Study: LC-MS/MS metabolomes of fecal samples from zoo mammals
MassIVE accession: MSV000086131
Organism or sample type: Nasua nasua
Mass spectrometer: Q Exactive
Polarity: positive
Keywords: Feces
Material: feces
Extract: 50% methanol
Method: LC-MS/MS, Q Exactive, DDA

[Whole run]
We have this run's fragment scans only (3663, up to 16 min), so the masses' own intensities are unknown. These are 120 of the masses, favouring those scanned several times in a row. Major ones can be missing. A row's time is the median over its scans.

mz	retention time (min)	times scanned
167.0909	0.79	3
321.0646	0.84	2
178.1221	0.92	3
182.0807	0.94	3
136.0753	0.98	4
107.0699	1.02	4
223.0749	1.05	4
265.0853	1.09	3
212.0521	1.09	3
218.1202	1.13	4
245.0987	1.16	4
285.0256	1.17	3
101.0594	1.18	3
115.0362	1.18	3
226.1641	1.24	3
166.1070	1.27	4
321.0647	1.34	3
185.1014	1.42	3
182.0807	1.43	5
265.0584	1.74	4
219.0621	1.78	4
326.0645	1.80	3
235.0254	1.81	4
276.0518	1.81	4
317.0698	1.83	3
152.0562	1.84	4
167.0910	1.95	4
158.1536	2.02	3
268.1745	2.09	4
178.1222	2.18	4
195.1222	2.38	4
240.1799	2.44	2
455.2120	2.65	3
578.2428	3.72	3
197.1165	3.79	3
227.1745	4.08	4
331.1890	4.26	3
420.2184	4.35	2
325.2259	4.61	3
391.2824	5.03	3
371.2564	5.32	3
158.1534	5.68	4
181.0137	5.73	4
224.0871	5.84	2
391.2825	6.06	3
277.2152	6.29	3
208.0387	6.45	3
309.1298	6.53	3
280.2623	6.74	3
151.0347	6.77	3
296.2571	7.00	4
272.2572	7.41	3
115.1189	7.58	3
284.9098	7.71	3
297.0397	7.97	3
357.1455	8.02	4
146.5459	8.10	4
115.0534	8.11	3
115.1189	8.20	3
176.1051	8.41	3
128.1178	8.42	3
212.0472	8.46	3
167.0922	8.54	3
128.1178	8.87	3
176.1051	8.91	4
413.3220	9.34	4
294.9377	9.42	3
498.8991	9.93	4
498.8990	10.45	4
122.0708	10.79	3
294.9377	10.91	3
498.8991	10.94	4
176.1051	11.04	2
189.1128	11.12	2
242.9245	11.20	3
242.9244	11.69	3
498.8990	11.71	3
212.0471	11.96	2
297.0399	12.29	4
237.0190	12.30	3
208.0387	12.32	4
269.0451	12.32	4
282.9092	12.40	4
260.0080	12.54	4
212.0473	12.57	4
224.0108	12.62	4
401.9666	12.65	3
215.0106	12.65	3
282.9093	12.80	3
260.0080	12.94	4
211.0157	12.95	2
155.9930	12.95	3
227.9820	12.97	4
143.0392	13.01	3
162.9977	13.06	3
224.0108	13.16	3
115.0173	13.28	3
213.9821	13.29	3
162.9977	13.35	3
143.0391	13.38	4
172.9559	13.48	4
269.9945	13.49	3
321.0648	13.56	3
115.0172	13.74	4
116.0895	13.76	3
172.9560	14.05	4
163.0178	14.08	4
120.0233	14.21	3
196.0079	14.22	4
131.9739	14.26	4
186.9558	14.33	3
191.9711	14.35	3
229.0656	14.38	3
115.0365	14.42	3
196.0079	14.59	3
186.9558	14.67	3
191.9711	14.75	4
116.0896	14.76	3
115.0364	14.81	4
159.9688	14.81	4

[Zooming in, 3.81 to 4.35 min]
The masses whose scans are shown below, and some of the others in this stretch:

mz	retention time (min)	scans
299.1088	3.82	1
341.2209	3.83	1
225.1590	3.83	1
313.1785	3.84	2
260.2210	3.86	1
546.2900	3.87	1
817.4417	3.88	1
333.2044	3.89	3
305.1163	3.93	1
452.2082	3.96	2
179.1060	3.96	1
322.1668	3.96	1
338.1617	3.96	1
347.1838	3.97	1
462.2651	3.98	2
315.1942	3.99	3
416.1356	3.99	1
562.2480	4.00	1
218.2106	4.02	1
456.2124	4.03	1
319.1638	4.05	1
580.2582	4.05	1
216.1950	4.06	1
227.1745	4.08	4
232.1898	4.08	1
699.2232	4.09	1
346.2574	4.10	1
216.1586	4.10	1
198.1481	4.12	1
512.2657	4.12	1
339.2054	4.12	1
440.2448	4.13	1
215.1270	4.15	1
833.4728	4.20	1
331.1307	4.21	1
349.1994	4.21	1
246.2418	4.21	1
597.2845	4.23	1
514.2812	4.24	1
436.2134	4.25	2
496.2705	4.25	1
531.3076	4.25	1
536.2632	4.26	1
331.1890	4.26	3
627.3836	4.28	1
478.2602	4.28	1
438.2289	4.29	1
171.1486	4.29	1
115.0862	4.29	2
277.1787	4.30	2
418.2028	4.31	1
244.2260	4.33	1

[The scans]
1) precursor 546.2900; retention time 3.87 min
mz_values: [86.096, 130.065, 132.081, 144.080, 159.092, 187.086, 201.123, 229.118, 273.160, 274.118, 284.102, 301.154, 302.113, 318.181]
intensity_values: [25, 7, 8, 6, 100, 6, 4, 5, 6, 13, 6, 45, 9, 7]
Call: Ion C27H40N5O7+, likely [M+H]+ of C27H39N5O7; structure open. Class: Polypeptides.
Peak formulas, by exact mass: 318.181 C17H24N3O3+; 302.113 C15H16N3O4+; 301.154 C17H21N2O3+; 284.102 C15H14N3O3+; 274.118 C14H16N3O3+; 273.160 C16H21N2O2+; 229.118 C10H17N2O4+; 201.123 C9H17N2O3+; 187.086 C11H11N2O+; 159.092 C10H11N2+; 144.080 C10H10N+; 132.081 C9H10N+; 130.065 C9H8N+; 86.096 C5H12N+

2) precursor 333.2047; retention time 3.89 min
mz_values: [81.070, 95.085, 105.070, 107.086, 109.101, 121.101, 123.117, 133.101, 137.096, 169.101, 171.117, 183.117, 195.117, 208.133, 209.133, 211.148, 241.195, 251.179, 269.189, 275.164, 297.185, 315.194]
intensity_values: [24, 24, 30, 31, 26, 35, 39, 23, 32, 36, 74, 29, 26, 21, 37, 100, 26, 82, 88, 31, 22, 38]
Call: The ion is C20H29O4+.
Peak formulas, by exact mass: 297.185 C20H25O2+ (loss of 2 H2O); 275.164 C17H23O3+ (loss of C3H6O); 269.189 C19H25O+ (loss of CH2O2 + H2O); 251.179 C19H23+; 241.195 C18H25+ (loss of C2H4O4); 211.148 C16H19+ (loss of C4H10O4); 183.117 C14H15+ (loss of C6H14O4); 171.117 C13H15+ (loss of C7H14O4); 169.101 C13H13+ (loss of C7H16O4); 137.096 C9H13O+ (loss of C11H16O3); 133.101 C10H13+; 123.117 C9H15+; 121.101 C9H13+; 109.101 C8H13+; 107.086 C8H11+; 105.070 C8H9+; 95.085 C7H11+; 81.070 C6H9+

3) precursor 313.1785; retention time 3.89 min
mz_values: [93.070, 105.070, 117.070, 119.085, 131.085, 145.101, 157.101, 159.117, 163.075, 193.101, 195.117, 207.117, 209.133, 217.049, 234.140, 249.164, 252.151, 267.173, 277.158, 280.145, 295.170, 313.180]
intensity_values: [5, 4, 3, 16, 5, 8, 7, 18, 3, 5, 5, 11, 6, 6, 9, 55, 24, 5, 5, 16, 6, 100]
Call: The ion is C20H25O3+.
Peak formulas, by exact mass: 313.180 C20H25O3+ precursor; 295.170 C20H23O2+ (loss of H2O); 280.145 C19H20O2+•; 277.158 C20H21O+ (loss of 2 H2O); 252.151 C18H20O+•; 249.164 C19H21+ (loss of CH2O2 + H2O); 234.140 C18H18+•; 209.133 C16H17+ (loss of C4H8O3); 207.117 C16H15+ (loss of C4H10O3); 195.117 C15H15+ (loss of C5H10O3); 193.101 C15H13+ (loss of C5H12O3); 163.075 C10H11O2+ (loss of C10H14O); 159.117 C12H15+ (loss of C8H10O3); 157.101 C12H13+ (loss of C8H12O3); 145.101 C11H13+ (loss of C9H12O3); 131.085 C10H11+ (loss of C10H14O3); 119.085 C9H11+ (loss of C11H14O3); 117.070 C9H9+ (loss of C11H16O3); 105.070 C8H9+; 93.070 C7H9+

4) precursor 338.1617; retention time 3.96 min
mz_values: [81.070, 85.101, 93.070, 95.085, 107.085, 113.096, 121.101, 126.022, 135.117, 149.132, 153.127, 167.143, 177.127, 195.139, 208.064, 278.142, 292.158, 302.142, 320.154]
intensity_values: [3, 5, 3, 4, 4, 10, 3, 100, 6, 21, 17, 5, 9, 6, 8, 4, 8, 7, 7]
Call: Ion formula probably C14H28NO6S+.
Peak formulas, by exact mass: 320.154 C14H26NO5S+ (loss of H2O); 302.142 C14H24NO4S+ (loss of 2 H2O); 292.158 C13H26NO4S+ (loss of CH2O2); 278.142 C12H24NO4S+ (loss of C2H4O2); 208.064 C7H14NO4S+ (loss of C7H14O2); 195.139 C12H19O2+; 177.127 C12H17O+; 167.143 C11H19O+ (loss of C3H9NO5S); 153.127 C10H17O+ (loss of C4H11NO5S); 149.132 C11H17+; 135.117 C10H15+; 126.022 C2H8NO3S+; 113.096 C7H13O+; 95.085 C7H11+; 85.101 C6H13+

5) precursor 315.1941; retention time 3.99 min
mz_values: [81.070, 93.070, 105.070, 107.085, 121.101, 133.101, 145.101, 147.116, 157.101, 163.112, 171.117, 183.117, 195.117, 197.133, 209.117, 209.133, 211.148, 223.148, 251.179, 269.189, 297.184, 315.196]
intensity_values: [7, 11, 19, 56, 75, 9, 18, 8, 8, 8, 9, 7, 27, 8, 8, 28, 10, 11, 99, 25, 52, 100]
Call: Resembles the [M+H-H2O]+ spectrum of a known compound (C=C1CCC2C(C)(C(=O)O)CCCC2(C)C1CCC(=CCO)CO, m/z 319.2268); the precursor differs by -H4. Ion formula C20H27O3+. The formula is firmer than the structure.
Peak formulas, by exact mass: 315.196 C20H27O3+ precursor; 297.184 C20H25O2+ (loss of H2O); 269.189 C19H25O+ (loss of CH2O2); 251.179 C19H23+ (loss of CH2O2 + H2O); 211.148 C16H19+ (loss of C4H8O3); 209.133 C16H17+ (loss of C4H10O3); 195.117 C15H15+ (loss of C5H12O3); 183.117 C14H15+ (loss of C6H12O3); 171.117 C13H15+ (loss of C7H12O3); 163.112 C11H15O+ (loss of C9H12O2); 157.101 C12H13+ (loss of C8H14O3); 147.116 C11H15+ (loss of C9H12O3); 145.101 C11H13+ (loss of C9H14O3); 133.101 C10H13+ (loss of C10H14O3); 121.101 C9H13+ (loss of C11H14O3); 107.085 C8H11+; 105.070 C8H9+; 93.070 C7H9+; 81.070 C6H9+

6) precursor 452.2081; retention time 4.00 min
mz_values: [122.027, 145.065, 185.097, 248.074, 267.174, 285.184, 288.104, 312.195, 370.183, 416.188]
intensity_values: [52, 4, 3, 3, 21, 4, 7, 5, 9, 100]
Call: Ion C23H34NO6S+, likely [M+H]+ of C23H33NO6S; structure open.
Peak formulas, by exact mass: 416.188 C23H30NO4S+ (loss of 2 H2O); 370.183 C22H28NO2S+; 312.195 C20H26NO2+ (loss of C3H8O4S); 288.104 C16H18NO2S+ (loss of C7H16O4); 285.184 C19H25O2+ (loss of C4H9NO4S); 267.174 C19H23O+ (loss of C4H11NO5S); 122.027 C3H8NO2S+

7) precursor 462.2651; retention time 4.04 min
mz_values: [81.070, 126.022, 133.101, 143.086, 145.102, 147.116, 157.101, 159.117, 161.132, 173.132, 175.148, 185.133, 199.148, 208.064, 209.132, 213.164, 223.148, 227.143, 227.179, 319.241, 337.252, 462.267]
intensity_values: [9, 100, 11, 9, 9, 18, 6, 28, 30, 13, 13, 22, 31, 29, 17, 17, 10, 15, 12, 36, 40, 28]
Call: Level 3: related to the [M+H-2H2O]+ ion of Taurodeoxycholic acid, CC(CCC(=O)NCCS(=O)(=O)O)C1CCC2C3CCC4CC(O)CCC4(C)C3CC(O)C12C, with -H2 (-2.0157 Da). That gives C26H40NO4S+. The formula is firmer than the structure.
Peak formulas, by exact mass: 462.267 C26H40NO4S+ precursor; 337.252 C24H33O+ (loss of C2H7NO3S); 319.241 C24H31+; 227.179 C17H23+; 227.143 C16H19O+; 223.148 C17H19+; 213.164 C16H21+; 209.132 C16H17+; 208.064 C7H14NO4S+; 199.148 C15H19+; 185.133 C14H17+; 175.148 C13H19+; 173.132 C13H17+; 161.132 C12H17+; 159.117 C12H15+; 157.101 C12H13+; 147.116 C11H15+; 145.102 C11H13+; 143.086 C11H11+; 133.101 C10H13+; 126.022 C2H8NO3S+

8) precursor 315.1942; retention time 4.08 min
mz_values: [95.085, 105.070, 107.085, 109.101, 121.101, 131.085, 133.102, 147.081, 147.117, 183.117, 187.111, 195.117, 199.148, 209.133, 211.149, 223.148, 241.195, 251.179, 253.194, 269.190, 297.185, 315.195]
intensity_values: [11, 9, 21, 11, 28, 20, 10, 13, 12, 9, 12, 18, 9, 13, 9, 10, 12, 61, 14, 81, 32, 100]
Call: Level 3: related to the [M+H-H2O]+ ion of 7-hydroxy-1,4a-dimethyl-9-oxo-7-propan-2-yl-2,3,4,4b,5,6,10,10a-octahydrophenanthrene-1-carboxylic acid, CC(C)C1(O)C=C2C(=O)CC3C(C)(C(=O)O)CCCC3(C)C2CC1, with -H2 (-2.0157 Da). That gives C20H27O3+. The scaffold is a hypothesis.
Peak formulas, by exact mass: 315.195 C20H27O3+ precursor; 297.185 C20H25O2+ (loss of H2O); 269.190 C19H25O+ (loss of CH2O2); 253.194 C19H25+ (loss of CH2O3); 251.179 C19H23+ (loss of CH2O2 + H2O); 241.195 C18H25+ (loss of C2H2O3); 223.148 C17H19+ (loss of C3H8O3); 211.149 C16H19+ (loss of C4H8O3); 209.133 C16H17+ (loss of C4H10O3); 199.148 C15H19+ (loss of C5H8O3); 195.117 C15H15+ (loss of C5H12O3); 187.111 C13H15O+ (loss of C7H12O2); 147.117 C11H15+ (loss of C9H12O3); 147.081 C10H11O+ (loss of C10H16O2); 133.102 C10H13+ (loss of C10H14O3); 131.085 C10H11+ (loss of C10H16O3); 121.101 C9H13+ (loss of C11H14O3); 109.101 C8H13+; 107.085 C8H11+; 105.070 C8H9+; 95.085 C7H11+

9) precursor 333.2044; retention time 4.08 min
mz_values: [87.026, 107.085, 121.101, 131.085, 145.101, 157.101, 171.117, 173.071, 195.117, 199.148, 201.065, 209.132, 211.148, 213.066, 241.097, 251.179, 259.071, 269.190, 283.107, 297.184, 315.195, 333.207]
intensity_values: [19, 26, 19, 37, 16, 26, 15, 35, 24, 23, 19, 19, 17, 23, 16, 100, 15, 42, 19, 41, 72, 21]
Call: The ion is C20H29O4+.
Peak formulas, by exact mass: 333.207 C20H29O4+ precursor; 315.195 C20H27O3+ (loss of H2O); 297.184 C20H25O2+ (loss of 2 H2O); 269.190 C19H25O+ (loss of CH2O2 + H2O); 251.179 C19H23+; 211.148 C16H19+ (loss of C4H10O4); 199.148 C15H19+ (loss of C5H10O4); 171.117 C13H15+ (loss of C7H14O4); 157.101 C12H13+ (loss of C8H16O4); 145.101 C11H13+ (loss of C9H16O4); 131.085 C10H11+; 121.101 C9H13+; 107.085 C8H11+

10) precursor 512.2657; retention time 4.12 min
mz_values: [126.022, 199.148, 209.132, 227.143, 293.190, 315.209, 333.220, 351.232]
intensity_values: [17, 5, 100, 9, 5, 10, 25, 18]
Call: Ion C26H42NO7S+, likely [M+H]+ of C26H41NO7S; structure open. Class: Steroids and steroid derivatives.
Chance of each structure for C26H41NO7S [M+H]+: 11% CC(CCC(=O)NCCS(=O)(=O)O)C1CCC2C3C(O)CC4=CC(=O)CCC4(C)C3CC(O)C12C (in silico); 89% not listed
Peak formulas, by exact mass: 351.232 C24H31O2+; 333.220 C24H29O+; 315.209 C24H27+; 227.143 C16H19O+; 209.132 C16H17+; 199.148 C15H19+; 126.022 C2H8NO3S+

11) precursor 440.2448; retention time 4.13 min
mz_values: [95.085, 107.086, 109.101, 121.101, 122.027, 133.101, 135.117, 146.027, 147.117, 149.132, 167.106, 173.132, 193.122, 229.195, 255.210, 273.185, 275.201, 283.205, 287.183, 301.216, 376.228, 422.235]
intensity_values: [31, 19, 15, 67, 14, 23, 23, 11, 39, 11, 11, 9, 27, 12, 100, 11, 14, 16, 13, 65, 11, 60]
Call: The ion is C23H38NO5S+.
Peak formulas, by exact mass: 422.235 C23H36NO4S+ (loss of H2O); 301.216 C20H29O2+ (loss of C3H9NO3S); 287.183 C19H27S+ (loss of C4H11NO5); 283.205 C20H27O+; 275.201 C18H27O2+ (loss of C5H11NO3S); 273.185 C18H25O2+ (loss of C5H13NO3S); 255.210 C19H27+ (loss of C4H11NO5S); 229.195 C17H25+; 193.122 C12H17O2+; 173.132 C13H17+; 167.106 C10H15O2+; 149.132 C11H17+; 147.117 C11H15+; 146.027 C5H8NO2S+; 135.117 C10H15+; 133.101 C10H13+; 122.027 C3H8NO2S+; 121.101 C9H13+; 109.101 C8H13+; 107.086 C8H11+; 95.085 C7H11+

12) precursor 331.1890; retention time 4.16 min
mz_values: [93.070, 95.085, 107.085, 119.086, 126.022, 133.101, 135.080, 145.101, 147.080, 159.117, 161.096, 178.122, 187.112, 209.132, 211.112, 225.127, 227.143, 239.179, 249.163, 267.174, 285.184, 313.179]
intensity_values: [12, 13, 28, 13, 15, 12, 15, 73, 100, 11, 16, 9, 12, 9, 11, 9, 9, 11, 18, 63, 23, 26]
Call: The ion is C20H27O4+.
Peak formulas, by exact mass: 313.179 C20H25O3+ (loss of H2O); 285.184 C19H25O2+ (loss of CH2O2); 267.174 C19H23O+ (loss of CH2O2 + H2O); 249.163 C19H21+; 239.179 C18H23+ (loss of C2H4O4); 227.143 C16H19O+ (loss of C4H8O3); 225.127 C16H17O+ (loss of C4H10O3); 211.112 C15H15O+ (loss of C5H12O3); 209.132 C16H17+ (loss of C4H10O4); 187.112 C13H15O+ (loss of C7H12O3); 161.096 C11H13O+ (loss of C9H14O3); 159.117 C12H15+ (loss of C8H12O4); 147.080 C10H11O+ (loss of C10H16O3); 145.101 C11H13+ (loss of C9H14O4); 135.080 C9H11O+ (loss of C11H16O3); 133.101 C10H13+ (loss of C10H14O4); 119.086 C9H11+; 107.085 C8H11+; 95.085 C7H11+; 93.070 C7H9+

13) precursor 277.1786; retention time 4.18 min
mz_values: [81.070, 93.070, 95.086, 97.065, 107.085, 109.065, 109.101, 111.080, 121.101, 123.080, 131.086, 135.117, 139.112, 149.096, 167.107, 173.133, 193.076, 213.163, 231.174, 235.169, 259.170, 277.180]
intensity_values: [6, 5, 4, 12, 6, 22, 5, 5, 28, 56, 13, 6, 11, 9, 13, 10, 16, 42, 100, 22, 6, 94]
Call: Ion C17H25O3+, likely [M+H]+ of C17H24O3; structure open.
Chance of each structure for C17H24O3 [M+H]+: 35% 13-Keto-8(14)-Podocarpen-18-oic acid, CC1(C(=O)O)CCCC2(C)C3CCC(=O)C=C3CCC12; 4% CC1(C(=O)O)CCC2C(CCC3=CC(=O)CCC32C)C1; 3% CC(C)=C1CC(C)(C(=O)O)C23CCCC12CC(=O)CC3; 58% not listed
Peak formulas, by exact mass: 277.180 C17H25O3+ precursor; 259.170 C17H23O2+ (loss of H2O); 235.169 C15H23O2+ (loss of C2H2O); 231.174 C16H23O+ (loss of CH2O2); 213.163 C16H21+ (loss of CH2O2 + H2O); 173.133 C13H17+ (loss of C4H8O3); 167.107 C10H15O2+ (loss of C7H10O); 149.096 C10H13O+ (loss of C7H12O2); 139.112 C9H15O+ (loss of C8H10O2); 135.117 C10H15+ (loss of C7H10O3); 131.086 C10H11+ (loss of C7H14O3); 123.080 C8H11O+ (loss of C9H14O2); 121.101 C9H13+ (loss of C8H12O3); 111.080 C7H11O+ (loss of C10H14O2); 109.101 C8H13+ (loss of C9H12O3); 109.065 C7H9O+ (loss of C10H16O2); 107.085 C8H11+ (loss of C9H14O3); 97.065 C6H9O+ (loss of C11H16O2); 95.086 C7H11+ (loss of C10H14O3); 93.070 C7H9+ (loss of C10H16O3); 81.070 C6H9+ (loss of C11H16O3)

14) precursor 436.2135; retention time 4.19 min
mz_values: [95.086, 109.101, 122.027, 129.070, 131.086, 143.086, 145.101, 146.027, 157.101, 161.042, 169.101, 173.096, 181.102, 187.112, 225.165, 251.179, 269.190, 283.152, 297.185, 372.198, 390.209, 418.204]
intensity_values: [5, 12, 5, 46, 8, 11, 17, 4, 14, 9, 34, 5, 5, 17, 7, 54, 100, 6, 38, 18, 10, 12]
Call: Ion C23H34NO5S+, likely [M+H]+ of C23H33NO5S; structure open.
Peak formulas, by exact mass: 418.204 C23H32NO4S+ (loss of H2O); 390.209 C22H32NO3S+ (loss of CH2O2); 372.198 C22H30NO2S+ (loss of CH2O2 + H2O); 297.185 C20H25O2+ (loss of C3H9NO3S); 283.152 C19H23S+ (loss of C4H11NO5); 269.190 C19H25O+ (loss of C4H9NO4S); 251.179 C19H23+ (loss of C4H11NO5S); 187.112 C13H15O+; 181.102 C14H13+; 173.096 C12H13O+; 169.101 C13H13+; 161.042 C10H9S+; 157.101 C12H13+; 146.027 C5H8NO2S+; 145.101 C11H13+; 143.086 C11H11+; 131.086 C10H11+; 129.070 C10H9+; 122.027 C3H8NO2S+; 109.101 C8H13+; 95.086 C7H11+

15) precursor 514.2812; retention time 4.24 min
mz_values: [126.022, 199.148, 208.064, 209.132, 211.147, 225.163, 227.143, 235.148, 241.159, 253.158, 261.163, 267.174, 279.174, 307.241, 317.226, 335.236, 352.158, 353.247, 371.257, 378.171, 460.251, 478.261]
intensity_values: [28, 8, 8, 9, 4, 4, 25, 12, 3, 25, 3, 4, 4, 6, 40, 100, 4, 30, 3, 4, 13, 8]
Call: Tentatively 7-oxo-taurodeoxycholate, CC(CCC(=O)NCCS(=O)(=O)O)C1CCC2C3C(=O)CC4CC(O)CCC4(C)C3CC(O)C12C (C26H43NO7S, [M+H]+). Class: Steroids and steroid derivatives.
Chance of each structure for C26H43NO7S [M+H]+: 53% 7-oxo-taurodeoxycholate, CC(CCC(=O)NCCS(=O)(=O)O)C1CCC2C3C(=O)CC4CC(O)CCC4(C)C3CC(O)C12C; 47% not listed
Peak formulas, by exact mass: 478.261 C26H40NO5S+ (loss of 2 H2O); 460.251 C26H38NO4S+ (loss of 3 H2O); 353.247 C24H33O2+; 352.158 C18H26NO4S+ (loss of C8H18O3); 335.236 C24H31O+; 317.226 C24H29+; 307.241 C23H31+; 279.174 C20H23O+; 253.158 C18H21O+; 235.148 C18H19+; 227.143 C16H19O+; 225.163 C17H21+; 209.132 C16H17+; 208.064 C7H14NO4S+; 199.148 C15H19+; 126.022 C2H8NO3S+

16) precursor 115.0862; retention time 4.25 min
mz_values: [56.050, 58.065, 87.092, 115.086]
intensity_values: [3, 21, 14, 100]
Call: The ion is C5H11N2O+. Possibly formed in the source.
Peak formulas, by exact mass: 115.086 C5H11N2O+ precursor; 87.092 C4H11N2+ (loss of CO); 58.065 C3H8N+ (loss of C2H3NO); 56.050 C3H6N+ (loss of C2H5NO)

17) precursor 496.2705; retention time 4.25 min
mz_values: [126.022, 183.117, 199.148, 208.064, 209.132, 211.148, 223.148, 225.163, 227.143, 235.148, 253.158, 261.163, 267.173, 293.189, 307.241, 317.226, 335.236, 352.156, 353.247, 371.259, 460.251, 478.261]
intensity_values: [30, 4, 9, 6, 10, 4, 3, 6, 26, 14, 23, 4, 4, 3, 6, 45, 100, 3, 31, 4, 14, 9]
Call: Comes out with scan 15, and together they fit one molecule, C26H43NO7S, as [M+H]+ there and [M+H-H2O]+ here. The ion is then C26H42NO6S+.
Peak formulas, by exact mass: 478.261 C26H40NO5S+ (loss of H2O); 460.251 C26H38NO4S+ (loss of 2 H2O); 371.259 C24H35O3+ (loss of C2H7NO3S); 353.247 C24H33O2+; 335.236 C24H31O+; 317.226 C24H29+; 307.241 C23H31+; 253.158 C18H21O+; 235.148 C18H19+; 227.143 C16H19O+; 225.163 C17H21+; 209.132 C16H17+; 208.064 C7H14NO4S+; 199.148 C15H19+; 126.022 C2H8NO3S+

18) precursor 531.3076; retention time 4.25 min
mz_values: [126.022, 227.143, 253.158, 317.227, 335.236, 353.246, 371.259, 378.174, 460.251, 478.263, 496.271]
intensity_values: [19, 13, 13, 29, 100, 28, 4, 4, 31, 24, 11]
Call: Comes out with scan 15, and the two masses fit one molecule, C26H43NO7S, as [M+H]+ there and [M+NH4]+ here. So this ion is probably C26H47N2O7S+.
Chance of each structure for C26H43NO7S [M+NH4]+: 44% 7-oxo-taurodeoxycholate, CC(CCC(=O)NCCS(=O)(=O)O)C1CCC2C3C(=O)CC4CC(O)CCC4(C)C3CC(O)C12C; 56% not listed
Peak formulas, by exact mass: 496.271 C26H42NO6S+ (loss of H2O + NH3); 478.263 C26H40NO5S+ (loss of 2 H2O + NH3); 460.251 C26H38NO4S+; 371.259 C24H35O3+; 317.227 C24H29+; 227.143 C16H19O+; 126.022 C2H8NO3S+

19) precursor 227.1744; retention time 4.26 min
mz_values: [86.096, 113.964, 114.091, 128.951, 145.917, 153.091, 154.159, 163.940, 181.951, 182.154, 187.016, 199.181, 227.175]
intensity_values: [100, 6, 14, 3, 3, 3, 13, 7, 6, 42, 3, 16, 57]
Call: Ion C12H23N2O2+, likely [M+H]+ of C12H22N2O2; structure open. Class: Carboxylic acids and derivatives.
Chance of each structure for C12H22N2O2 [M+H]+: 51% Cyclo(L-leucyl-leucyl), CC(C)CC1NC(=O)C(CC(C)C)NC1=O; 4% Cyclo-(Leu-Ile), CCC(C)C1N=C(O)C(CC(C)C)N=C1O; 45% not listed
Peak formulas, by exact mass: 227.175 C12H23N2O2+ precursor; 199.181 C11H23N2O+ (loss of CO); 182.154 C11H20NO+ (loss of CH3NO); 154.159 C10H20N+ (loss of C2H3NO2); 114.091 C6H12NO+ (loss of C6H11NO); 86.096 C5H12N+ (loss of C7H11NO2)

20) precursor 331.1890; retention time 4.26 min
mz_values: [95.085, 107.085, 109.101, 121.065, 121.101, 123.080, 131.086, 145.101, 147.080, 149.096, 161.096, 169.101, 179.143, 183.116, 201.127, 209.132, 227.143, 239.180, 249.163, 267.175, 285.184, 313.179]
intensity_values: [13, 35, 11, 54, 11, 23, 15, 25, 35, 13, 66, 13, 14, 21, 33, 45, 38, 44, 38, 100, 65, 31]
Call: The ion is C20H27O4+.
Peak formulas, by exact mass: 313.179 C20H25O3+ (loss of H2O); 285.184 C19H25O2+ (loss of CH2O2); 267.175 C19H23O+ (loss of CH2O2 + H2O); 249.163 C19H21+; 239.180 C18H23+ (loss of C2H4O4); 227.143 C16H19O+ (loss of C4H8O3); 209.132 C16H17+ (loss of C4H10O4); 201.127 C14H17O+ (loss of C6H10O3); 183.116 C14H15+ (loss of C6H12O4); 179.143 C12H19O+ (loss of C8H8O3); 169.101 C13H13+ (loss of C7H14O4); 161.096 C11H13O+ (loss of C9H14O3); 149.096 C10H13O+ (loss of C10H14O3); 147.080 C10H11O+ (loss of C10H16O3); 145.101 C11H13+ (loss of C9H14O4); 131.086 C10H11+; 123.080 C8H11O+; 121.101 C9H13+; 121.065 C8H9O+; 109.101 C8H13+; 107.085 C8H11+; 95.085 C7H11+

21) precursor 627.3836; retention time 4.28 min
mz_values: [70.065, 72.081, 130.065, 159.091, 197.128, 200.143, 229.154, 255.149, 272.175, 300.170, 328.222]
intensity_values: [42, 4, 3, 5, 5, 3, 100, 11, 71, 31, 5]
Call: The ion is C33H51N6O6+. Class: Polypeptides.
Peak formulas, by exact mass: 328.222 C16H30N3O4+; 300.170 C17H22N3O2+; 272.175 C16H22N3O+; 255.149 C16H19N2O+; 229.154 C11H21N2O3+; 197.128 C10H17N2O2+; 159.091 C10H11N2+; 70.065 C4H8N+

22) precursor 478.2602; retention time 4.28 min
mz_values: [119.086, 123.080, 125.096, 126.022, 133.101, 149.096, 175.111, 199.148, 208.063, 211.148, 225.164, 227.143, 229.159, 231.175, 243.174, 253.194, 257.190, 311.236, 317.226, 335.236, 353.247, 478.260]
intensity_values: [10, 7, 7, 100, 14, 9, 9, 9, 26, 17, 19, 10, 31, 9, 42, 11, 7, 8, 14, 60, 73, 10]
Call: Comes out with scan 15, and together they fit one molecule, C26H43NO7S, as [M+H]+ there and [M+H-2H2O]+ here. That would make the ion C26H40NO5S+.
Peak formulas, by exact mass: 478.260 C26H40NO5S+ precursor; 353.247 C24H33O2+ (loss of C2H7NO3S); 335.236 C24H31O+; 317.226 C24H29+; 311.236 C22H31O+ (loss of C4H9NO4S); 257.190 C18H25O+; 253.194 C19H25+; 243.174 C17H23O+; 231.175 C16H23O+; 229.159 C16H21O+; 227.143 C16H19O+; 225.164 C17H21+; 211.148 C16H19+; 208.063 C7H14NO4S+; 199.148 C15H19+; 175.111 C12H15O+; 149.096 C10H13O+; 133.101 C10H13+; 126.022 C2H8NO3S+; 125.096 C8H13O+; 123.080 C8H11O+; 119.086 C9H11+

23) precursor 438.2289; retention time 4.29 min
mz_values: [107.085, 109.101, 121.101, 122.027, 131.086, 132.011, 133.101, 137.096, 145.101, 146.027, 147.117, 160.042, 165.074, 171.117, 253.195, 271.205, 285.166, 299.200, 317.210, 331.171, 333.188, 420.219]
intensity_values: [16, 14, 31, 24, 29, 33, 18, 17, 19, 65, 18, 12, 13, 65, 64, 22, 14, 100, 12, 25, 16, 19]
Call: Ion C23H36NO5S+, likely [M+H]+ of C23H35NO5S; structure open.
Peak formulas, by exact mass: 420.219 C23H34NO4S+ (loss of H2O); 333.188 C20H29O2S+ (loss of C3H7NO3); 331.171 C20H27O2S+ (loss of C3H9NO3); 317.210 C20H29O3+ (loss of C3H7NO2S); 299.200 C20H27O2+ (loss of C3H9NO3S); 285.166 C19H25S+ (loss of C4H11NO5); 271.205 C19H27O+ (loss of C4H9NO4S); 253.195 C19H25+ (loss of C4H11NO5S); 171.117 C13H15+; 165.074 C10H13S+; 160.042 C6H10NO2S+; 147.117 C11H15+; 146.027 C5H8NO2S+; 145.101 C11H13+; 137.096 C9H13O+; 133.101 C10H13+; 132.011 C4H6NO2S+; 131.086 C10H11+; 122.027 C3H8NO2S+; 121.101 C9H13+; 109.101 C8H13+; 107.085 C8H11+

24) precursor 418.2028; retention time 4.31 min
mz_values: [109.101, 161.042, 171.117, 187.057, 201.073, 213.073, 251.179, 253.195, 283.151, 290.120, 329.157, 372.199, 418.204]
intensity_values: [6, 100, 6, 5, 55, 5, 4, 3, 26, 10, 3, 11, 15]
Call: Appears at about the same time as scan 14, and the two masses fit one molecule, C23H33NO5S, as [M+H]+ there and [M+H-H2O]+ here. So this ion is probably C23H32NO4S+.
Peak formulas, by exact mass: 418.204 C23H32NO4S+ precursor; 372.199 C22H30NO2S+ (loss of CH2O2); 290.120 C16H20NO2S+ (loss of C7H12O2); 283.151 C19H23S+ (loss of C4H9NO4); 213.073 C14H13S+; 201.073 C13H13S+; 187.057 C12H11S+; 171.117 C13H15+; 161.042 C10H9S+; 109.101 C8H13+

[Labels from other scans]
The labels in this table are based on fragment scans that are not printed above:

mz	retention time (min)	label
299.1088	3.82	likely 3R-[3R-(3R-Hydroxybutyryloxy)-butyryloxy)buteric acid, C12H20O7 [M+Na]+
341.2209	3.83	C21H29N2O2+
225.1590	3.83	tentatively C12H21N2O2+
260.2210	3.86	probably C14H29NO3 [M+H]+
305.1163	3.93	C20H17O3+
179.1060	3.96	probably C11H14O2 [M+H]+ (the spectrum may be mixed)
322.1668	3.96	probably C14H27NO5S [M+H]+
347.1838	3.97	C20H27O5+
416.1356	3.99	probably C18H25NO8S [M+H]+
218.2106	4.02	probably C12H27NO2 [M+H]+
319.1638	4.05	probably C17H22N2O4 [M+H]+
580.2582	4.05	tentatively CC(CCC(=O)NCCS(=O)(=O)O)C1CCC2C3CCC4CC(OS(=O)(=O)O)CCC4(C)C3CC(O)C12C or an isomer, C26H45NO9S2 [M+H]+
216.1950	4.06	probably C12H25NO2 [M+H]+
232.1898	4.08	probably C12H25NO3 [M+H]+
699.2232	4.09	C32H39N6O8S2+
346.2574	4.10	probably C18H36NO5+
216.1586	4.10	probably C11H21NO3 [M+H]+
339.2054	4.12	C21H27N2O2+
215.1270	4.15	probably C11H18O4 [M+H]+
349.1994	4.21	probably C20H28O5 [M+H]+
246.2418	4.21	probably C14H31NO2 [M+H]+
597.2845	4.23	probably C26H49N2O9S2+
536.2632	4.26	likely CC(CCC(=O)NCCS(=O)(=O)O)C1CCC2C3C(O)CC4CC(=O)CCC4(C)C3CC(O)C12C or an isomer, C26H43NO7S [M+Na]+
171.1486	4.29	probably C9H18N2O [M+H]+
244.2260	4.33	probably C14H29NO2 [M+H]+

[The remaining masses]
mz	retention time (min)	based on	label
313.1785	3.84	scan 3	C20H25O3+
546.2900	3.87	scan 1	probably C27H39N5O7 [M+H]+
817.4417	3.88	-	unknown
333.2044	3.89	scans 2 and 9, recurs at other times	C20H29O4+ (perhaps background, or a peak's tail)
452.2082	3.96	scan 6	probably C23H33NO6S [M+H]+
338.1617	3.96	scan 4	tentatively C14H28NO6S+
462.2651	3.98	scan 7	C26H40NO4S+
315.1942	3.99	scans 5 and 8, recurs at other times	C20H27O3+ (perhaps background, or a peak's tail)
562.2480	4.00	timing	probably [M+H-H2O]+ of the molecule that gives 580.2582 (C26H45NO9S2)
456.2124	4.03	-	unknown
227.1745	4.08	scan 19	probably C12H22N2O2 [M+H]+
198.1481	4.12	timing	probably [M+H-H2O]+ of the molecule that gives 216.1586 (C11H21NO3)
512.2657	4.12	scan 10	probably C26H41NO7S [M+H]+
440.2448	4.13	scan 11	C23H38NO5S+
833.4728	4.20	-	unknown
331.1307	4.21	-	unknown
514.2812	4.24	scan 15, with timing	tentatively 7-oxo-taurodeoxycholate, C26H43NO7S [M+H]+, though it may just be [M+H]+ of the molecule that gives 536.2632 (C26H43NO7S)
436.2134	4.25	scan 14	probably C23H33NO5S [M+H]+
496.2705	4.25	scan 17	C26H42NO6S+
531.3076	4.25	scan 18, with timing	probably [M+NH4]+ of the molecule that gives 536.2632 (C26H43NO7S)
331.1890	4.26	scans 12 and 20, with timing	probably [M+H-H2O]+ of the molecule that gives 349.1994 (C20H28O5)
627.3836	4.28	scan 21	C33H51N6O6+
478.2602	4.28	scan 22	C26H40NO5S+
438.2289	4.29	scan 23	probably C23H35NO5S [M+H]+
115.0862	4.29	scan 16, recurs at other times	C5H11N2O+ (perhaps background, or a peak's tail)
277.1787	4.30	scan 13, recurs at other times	probably C17H24O3 [M+H]+ (perhaps background, or a peak's tail)
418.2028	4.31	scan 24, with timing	probably [M+H-H2O]+ of the molecule that gives 436.2134 (C23H33NO5S)

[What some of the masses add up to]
- At 4.05 min, 2 masses probably come from one molecule, tentatively CC(CCC(=O)NCCS(=O)(=O)O)C1CCC2C3CCC4CC(OS(=O)(=O)O)CCC4(C)C3CC(O)C12C or an isomer (C26H45NO9S2): 580.2582 [M+H]+ and 562.2480 [M+H-H2O]+.
- At 4.10 min, 2 masses probably come from one molecule, C11H21NO3: 216.1586 [M+H]+ and 198.1481 [M+H-H2O]+.
- At 4.21 min, 2 masses probably come from one molecule, C20H28O5: 349.1994 [M+H]+ and 331.1890 [M+H-H2O]+.
- At 4.25 min, 2 masses probably come from one molecule, C23H33NO5S: 436.2134 [M+H]+ and 418.2028 [M+H-H2O]+.
- At 4.26 min, 2 masses probably come from one molecule, likely CC(CCC(=O)NCCS(=O)(=O)O)C1CCC2C3C(O)CC4CC(=O)CCC4(C)C3CC(O)C12C or an isomer (C26H43NO7S): 536.2632 [M+Na]+ and 531.3076 [M+NH4]+.